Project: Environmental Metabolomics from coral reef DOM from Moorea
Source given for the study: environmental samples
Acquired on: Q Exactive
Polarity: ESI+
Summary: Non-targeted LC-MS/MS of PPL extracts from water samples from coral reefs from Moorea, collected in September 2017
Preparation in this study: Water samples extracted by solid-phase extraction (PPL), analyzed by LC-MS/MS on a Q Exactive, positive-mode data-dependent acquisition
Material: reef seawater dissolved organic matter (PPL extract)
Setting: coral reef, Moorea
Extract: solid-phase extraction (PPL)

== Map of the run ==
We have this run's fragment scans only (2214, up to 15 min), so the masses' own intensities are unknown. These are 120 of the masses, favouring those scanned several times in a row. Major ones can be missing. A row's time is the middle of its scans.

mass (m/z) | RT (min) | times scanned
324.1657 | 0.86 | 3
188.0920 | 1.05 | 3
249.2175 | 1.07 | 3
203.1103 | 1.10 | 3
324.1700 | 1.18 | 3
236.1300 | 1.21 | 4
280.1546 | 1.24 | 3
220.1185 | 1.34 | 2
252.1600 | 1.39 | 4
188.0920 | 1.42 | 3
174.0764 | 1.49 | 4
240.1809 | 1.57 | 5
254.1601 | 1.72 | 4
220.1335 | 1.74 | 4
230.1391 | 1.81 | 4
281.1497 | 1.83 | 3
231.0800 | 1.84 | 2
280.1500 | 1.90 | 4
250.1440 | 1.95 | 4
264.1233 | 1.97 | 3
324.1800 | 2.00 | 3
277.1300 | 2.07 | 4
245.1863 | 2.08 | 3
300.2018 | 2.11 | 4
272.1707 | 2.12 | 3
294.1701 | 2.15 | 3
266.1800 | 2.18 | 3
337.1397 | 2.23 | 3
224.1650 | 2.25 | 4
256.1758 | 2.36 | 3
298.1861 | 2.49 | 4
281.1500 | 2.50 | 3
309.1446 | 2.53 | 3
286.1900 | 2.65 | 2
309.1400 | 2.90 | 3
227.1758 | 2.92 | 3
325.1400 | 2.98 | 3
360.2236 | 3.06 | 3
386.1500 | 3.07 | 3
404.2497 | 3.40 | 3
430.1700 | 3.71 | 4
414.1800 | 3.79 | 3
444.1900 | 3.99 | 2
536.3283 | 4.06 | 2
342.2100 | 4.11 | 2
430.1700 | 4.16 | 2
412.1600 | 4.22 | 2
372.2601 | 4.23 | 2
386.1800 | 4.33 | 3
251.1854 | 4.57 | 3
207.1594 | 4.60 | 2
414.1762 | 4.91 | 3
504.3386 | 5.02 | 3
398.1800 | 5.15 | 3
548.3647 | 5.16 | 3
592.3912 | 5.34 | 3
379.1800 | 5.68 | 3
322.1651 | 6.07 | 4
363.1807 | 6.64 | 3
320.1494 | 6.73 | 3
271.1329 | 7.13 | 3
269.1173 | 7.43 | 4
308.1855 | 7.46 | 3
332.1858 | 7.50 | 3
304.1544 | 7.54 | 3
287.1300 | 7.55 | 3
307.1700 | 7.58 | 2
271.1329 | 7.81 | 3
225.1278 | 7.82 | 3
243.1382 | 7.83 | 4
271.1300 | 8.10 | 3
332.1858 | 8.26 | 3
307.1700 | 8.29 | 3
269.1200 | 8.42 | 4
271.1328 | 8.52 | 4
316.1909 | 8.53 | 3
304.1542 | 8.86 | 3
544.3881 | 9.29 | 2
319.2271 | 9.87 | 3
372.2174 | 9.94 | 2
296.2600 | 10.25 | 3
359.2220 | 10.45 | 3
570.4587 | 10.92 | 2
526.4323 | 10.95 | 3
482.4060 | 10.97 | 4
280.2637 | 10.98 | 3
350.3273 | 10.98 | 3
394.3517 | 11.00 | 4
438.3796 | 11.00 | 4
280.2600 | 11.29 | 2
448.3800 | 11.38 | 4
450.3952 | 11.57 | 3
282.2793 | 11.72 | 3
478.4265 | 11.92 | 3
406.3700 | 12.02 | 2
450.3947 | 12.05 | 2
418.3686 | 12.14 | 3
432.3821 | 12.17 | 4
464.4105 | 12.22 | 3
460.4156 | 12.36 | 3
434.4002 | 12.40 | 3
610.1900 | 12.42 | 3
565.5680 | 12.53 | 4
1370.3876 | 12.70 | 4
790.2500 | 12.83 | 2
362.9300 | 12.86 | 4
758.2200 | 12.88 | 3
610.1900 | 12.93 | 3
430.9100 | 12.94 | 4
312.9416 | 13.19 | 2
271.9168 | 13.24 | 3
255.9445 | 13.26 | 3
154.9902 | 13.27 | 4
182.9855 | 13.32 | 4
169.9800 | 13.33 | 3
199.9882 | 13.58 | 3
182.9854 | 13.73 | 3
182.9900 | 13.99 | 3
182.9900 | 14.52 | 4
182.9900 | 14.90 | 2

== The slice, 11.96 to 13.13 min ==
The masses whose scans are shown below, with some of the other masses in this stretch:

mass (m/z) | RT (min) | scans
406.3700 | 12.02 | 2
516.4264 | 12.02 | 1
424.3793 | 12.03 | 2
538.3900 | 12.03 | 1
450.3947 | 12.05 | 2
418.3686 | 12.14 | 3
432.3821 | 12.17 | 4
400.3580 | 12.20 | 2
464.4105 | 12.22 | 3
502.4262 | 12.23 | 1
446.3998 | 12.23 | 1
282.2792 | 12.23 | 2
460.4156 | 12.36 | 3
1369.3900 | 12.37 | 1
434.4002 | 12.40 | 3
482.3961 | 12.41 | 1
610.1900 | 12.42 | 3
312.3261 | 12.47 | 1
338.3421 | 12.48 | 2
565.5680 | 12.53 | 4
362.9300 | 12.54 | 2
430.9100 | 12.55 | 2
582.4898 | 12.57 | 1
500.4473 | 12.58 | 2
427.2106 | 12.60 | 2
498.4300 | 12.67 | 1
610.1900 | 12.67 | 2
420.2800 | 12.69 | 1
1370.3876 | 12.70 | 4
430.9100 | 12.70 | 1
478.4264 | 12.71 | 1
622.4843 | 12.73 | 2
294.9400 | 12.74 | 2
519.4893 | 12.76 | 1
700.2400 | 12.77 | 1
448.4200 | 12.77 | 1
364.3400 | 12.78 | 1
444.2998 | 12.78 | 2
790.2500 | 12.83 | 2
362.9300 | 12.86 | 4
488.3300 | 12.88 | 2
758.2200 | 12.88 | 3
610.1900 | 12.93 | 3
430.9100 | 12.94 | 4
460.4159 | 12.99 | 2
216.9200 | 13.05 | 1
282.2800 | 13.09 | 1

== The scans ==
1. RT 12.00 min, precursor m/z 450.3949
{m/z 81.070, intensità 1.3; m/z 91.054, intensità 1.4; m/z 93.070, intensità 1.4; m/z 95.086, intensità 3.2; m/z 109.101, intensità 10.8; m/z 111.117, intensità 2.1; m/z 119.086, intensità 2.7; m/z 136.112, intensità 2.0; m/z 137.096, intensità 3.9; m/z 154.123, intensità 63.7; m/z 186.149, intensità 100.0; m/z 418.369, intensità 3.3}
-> C28H52NO3+; most likely C28H51NO3 as [M+H]+. No structure assigned. Likely class: Fatty Acyls.
Possible structures for C28H51NO3 [M+H]+ (probability):
  CCCCCCCCC=CCCCCCCCC(=O)NCC1(CC(=O)OC)CCCCC1 (in silico) 0.15
  other 0.85

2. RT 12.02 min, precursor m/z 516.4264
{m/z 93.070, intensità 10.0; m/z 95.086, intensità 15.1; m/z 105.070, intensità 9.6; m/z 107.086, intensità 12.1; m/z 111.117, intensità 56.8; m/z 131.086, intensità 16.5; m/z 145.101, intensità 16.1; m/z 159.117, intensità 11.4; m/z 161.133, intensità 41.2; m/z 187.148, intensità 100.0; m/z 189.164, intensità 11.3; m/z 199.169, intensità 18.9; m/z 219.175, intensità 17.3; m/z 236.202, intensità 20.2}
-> Tentative composition C29H58NO6+. Another ion of the same compound would help confirm this.

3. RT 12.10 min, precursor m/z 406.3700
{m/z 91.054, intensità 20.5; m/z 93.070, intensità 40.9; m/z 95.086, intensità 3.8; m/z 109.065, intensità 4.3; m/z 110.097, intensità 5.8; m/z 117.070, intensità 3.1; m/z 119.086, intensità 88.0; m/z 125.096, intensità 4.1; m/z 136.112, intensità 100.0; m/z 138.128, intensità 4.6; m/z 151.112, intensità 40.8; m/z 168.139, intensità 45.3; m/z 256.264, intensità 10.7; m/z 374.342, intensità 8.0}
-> The ion is C26H48NO2+.

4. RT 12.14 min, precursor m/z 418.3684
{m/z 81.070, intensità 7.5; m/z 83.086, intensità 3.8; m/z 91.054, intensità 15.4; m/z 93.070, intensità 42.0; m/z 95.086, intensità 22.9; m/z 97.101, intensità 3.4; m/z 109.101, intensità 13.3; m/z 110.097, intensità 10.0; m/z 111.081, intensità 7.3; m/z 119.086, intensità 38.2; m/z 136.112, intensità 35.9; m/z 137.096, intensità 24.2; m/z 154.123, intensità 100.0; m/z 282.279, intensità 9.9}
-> Tentative composition C27H48NO2+.

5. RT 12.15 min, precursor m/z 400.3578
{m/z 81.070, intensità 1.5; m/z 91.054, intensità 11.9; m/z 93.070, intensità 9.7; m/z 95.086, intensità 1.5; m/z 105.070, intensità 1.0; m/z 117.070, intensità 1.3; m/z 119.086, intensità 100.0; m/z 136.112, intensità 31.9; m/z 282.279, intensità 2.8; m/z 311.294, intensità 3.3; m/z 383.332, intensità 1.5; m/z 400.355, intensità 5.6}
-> The ion is C27H46NO+.

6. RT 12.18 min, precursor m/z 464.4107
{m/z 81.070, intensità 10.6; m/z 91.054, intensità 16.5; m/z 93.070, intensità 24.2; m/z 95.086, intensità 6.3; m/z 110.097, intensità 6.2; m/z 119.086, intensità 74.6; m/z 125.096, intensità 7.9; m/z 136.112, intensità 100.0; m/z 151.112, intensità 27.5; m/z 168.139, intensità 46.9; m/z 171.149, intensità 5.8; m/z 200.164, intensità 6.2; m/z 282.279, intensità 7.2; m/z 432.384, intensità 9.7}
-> C29H54NO3+; most likely C29H53NO3 as [M+H]+. No structure assigned.

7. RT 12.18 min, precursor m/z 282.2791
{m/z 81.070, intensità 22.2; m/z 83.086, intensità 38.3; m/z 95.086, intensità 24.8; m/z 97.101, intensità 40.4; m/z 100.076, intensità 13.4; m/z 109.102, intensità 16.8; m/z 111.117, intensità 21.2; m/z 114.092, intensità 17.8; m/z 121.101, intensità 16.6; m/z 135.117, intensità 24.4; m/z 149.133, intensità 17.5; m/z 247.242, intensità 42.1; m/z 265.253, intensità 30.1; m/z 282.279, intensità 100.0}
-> Neutral losses: NH3 to 265.253, H2O + NH3 to 247.242. Tentatively the lipid FA 18:1 amide (C18H35NO, [M+H]+).

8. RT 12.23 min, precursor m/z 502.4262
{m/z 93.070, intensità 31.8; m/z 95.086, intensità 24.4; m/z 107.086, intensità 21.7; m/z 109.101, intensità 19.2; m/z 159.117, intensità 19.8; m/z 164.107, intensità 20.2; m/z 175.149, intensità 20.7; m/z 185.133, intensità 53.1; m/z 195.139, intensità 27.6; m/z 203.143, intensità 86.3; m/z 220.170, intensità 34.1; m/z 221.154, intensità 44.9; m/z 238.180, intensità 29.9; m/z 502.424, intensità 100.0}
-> C32H56NO3+; most likely C32H55NO3 as [M+H]+. No structure assigned.

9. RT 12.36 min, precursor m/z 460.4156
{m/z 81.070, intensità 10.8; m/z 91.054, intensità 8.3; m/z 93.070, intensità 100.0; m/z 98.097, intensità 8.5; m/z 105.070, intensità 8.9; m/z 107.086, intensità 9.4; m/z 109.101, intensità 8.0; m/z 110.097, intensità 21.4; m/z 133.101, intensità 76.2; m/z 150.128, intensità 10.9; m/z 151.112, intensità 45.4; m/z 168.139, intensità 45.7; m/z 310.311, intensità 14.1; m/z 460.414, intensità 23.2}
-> The ion is C30H54NO2+.

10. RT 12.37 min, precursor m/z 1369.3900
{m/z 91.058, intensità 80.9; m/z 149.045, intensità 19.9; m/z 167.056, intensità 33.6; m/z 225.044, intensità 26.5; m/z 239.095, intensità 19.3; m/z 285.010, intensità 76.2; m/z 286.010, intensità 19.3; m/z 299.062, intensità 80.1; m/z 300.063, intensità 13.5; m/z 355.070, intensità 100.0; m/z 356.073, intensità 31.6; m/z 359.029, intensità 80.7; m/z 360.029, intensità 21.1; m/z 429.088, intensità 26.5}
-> Reads as siloxane background ion.

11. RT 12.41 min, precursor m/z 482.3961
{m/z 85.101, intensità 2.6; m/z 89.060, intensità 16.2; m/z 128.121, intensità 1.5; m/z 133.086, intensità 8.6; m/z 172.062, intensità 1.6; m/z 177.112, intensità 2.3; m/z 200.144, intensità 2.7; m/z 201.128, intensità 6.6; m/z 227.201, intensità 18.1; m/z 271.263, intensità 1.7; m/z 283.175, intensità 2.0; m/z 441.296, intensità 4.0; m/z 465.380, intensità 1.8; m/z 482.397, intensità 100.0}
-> Tentative composition C30H53NNaO2+. Another ion of the same compound would help confirm this.

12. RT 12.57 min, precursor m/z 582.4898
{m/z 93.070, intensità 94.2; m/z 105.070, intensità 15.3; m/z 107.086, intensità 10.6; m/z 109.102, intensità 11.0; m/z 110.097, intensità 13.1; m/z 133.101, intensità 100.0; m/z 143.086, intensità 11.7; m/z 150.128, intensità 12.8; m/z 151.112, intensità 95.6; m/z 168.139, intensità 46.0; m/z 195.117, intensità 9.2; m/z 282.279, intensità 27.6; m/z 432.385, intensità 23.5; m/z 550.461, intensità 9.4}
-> By mass alone: 168.139 C10H18NO+, 151.112 C10H15O+, 133.101 C10H13+, 105.070 C8H9+, 93.070 C7H9+. Formula candidates: C38H64NO3+ 0.66. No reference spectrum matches.

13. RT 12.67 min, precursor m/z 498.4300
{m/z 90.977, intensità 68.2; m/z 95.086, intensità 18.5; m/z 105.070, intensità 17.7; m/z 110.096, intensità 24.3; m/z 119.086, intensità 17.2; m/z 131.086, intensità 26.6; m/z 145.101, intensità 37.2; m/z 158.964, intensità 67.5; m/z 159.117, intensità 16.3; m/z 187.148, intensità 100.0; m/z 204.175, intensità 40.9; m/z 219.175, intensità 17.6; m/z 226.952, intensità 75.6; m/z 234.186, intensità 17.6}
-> By mass alone: 145.101 C11H13+, 131.086 C10H11+, 110.096 C7H12N+, 105.070 C8H9+, 95.086 C7H11+. No confident formula. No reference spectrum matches.

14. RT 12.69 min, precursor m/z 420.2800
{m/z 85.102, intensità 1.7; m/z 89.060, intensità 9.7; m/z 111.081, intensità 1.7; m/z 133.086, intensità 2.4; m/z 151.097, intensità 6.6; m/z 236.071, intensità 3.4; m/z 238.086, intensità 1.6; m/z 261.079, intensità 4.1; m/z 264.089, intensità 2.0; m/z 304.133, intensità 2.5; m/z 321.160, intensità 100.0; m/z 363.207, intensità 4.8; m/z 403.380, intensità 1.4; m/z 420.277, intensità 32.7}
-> By mass alone: 151.097 C6H15O4+, 89.060 C4H9O2+. No confident formula. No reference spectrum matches.

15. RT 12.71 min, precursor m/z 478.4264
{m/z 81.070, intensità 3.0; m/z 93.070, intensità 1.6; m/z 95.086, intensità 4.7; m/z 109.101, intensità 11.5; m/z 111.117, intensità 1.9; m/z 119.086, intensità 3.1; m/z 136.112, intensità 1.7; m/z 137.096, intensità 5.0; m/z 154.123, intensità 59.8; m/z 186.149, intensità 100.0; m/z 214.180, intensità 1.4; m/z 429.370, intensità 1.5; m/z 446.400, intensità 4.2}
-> C30H56NO3+; most likely C30H55NO3 as [M+H]+. No structure assigned.
Possible structures for C30H55NO3 [M+H]+ (probability):
  CCCCCCCCC=CCCCCCCCCCC(=O)NCC1(CC(=O)OC)CCCCC1 (in silico) 0.14
  other 0.86

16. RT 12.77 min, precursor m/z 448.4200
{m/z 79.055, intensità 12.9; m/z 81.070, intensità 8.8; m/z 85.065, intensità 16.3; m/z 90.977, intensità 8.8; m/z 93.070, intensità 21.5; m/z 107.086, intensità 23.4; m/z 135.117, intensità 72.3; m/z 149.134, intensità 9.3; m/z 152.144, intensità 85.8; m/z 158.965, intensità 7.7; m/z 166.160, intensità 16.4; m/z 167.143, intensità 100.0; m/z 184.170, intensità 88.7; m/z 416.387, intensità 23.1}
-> By mass alone: 167.143 C11H19O+, 152.144 C10H18N+, 135.117 C10H15+, 107.086 C8H11+, 93.070 C7H9+. No confident formula. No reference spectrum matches.

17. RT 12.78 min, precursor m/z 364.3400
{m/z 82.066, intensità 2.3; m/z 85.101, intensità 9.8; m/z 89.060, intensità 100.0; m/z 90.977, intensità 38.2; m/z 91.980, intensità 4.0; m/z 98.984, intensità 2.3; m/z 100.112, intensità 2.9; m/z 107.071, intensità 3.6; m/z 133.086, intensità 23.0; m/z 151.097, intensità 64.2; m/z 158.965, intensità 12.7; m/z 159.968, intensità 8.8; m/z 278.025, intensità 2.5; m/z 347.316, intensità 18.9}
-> By mass alone: 151.097 C6H15O4+, 133.086 C6H13O3+, 89.060 C4H9O2+, 85.101 C6H13+. No confident formula. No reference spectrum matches.

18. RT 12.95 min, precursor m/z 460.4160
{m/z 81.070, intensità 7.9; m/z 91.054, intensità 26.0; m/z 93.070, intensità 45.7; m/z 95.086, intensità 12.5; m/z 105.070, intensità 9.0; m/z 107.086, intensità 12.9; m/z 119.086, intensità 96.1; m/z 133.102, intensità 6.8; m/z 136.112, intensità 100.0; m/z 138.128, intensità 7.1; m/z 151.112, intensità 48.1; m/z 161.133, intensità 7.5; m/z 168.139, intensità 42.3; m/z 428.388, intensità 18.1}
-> The ion is C30H54NO2+.

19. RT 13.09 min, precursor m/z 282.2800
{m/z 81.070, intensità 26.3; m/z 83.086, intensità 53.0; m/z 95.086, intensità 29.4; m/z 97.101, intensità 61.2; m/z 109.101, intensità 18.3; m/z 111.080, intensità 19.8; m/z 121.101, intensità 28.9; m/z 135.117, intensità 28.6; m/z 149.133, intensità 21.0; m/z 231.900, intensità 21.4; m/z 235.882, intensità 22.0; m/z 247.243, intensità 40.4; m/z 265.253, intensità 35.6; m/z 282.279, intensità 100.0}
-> C18H35NO, [M+H]+: FA 18:1 amide or an isomer (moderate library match). The chain is known only by its carbons and double bonds. Compound class: fatty acid amide.

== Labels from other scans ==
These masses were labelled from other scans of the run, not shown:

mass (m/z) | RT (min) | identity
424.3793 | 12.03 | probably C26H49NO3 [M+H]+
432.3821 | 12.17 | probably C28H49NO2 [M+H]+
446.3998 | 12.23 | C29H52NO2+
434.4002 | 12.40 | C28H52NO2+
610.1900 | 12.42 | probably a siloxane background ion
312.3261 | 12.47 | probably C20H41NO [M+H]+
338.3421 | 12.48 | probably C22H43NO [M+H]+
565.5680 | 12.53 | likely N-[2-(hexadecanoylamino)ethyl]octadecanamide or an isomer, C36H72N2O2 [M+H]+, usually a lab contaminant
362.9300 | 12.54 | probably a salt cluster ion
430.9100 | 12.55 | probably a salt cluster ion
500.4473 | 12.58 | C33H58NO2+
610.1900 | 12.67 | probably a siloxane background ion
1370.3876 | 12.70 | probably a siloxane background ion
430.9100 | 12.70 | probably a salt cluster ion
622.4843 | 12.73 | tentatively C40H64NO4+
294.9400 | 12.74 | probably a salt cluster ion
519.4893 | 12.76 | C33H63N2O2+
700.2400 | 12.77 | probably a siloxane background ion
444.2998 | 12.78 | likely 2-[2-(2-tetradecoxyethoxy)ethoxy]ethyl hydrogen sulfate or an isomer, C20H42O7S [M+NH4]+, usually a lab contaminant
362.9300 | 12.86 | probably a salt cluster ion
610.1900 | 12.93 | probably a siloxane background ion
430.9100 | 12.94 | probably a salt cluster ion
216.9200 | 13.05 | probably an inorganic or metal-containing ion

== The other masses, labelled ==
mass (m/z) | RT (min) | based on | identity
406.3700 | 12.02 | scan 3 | C26H48NO2+
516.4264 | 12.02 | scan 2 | tentatively C29H58NO6+
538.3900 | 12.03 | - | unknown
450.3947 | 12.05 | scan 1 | probably C28H51NO3 [M+H]+
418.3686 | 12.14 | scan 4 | tentatively C27H48NO2+
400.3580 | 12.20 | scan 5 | C27H46NO+
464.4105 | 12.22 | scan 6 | probably C29H53NO3 [M+H]+
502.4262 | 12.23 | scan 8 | probably C32H55NO3 [M+H]+
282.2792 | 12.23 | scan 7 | tentatively FA 18:1 amide, C18H35NO [M+H]+, usually a lab contaminant
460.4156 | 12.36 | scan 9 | C30H54NO2+
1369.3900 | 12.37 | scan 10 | probably a siloxane background ion
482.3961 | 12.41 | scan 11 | tentatively C30H53NNaO2+
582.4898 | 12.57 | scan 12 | unknown
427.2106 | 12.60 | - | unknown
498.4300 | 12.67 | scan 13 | unknown
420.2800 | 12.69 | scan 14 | unknown
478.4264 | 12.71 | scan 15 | probably C30H55NO3 [M+H]+
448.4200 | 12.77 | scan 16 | unknown
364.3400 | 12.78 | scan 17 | unknown
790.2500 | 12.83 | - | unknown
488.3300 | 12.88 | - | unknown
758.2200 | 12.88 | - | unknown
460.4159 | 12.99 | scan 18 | C30H54NO2+
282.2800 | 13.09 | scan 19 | tentatively FA 18:1 amide or an isomer, C18H35NO [M+H]+, usually a lab contaminant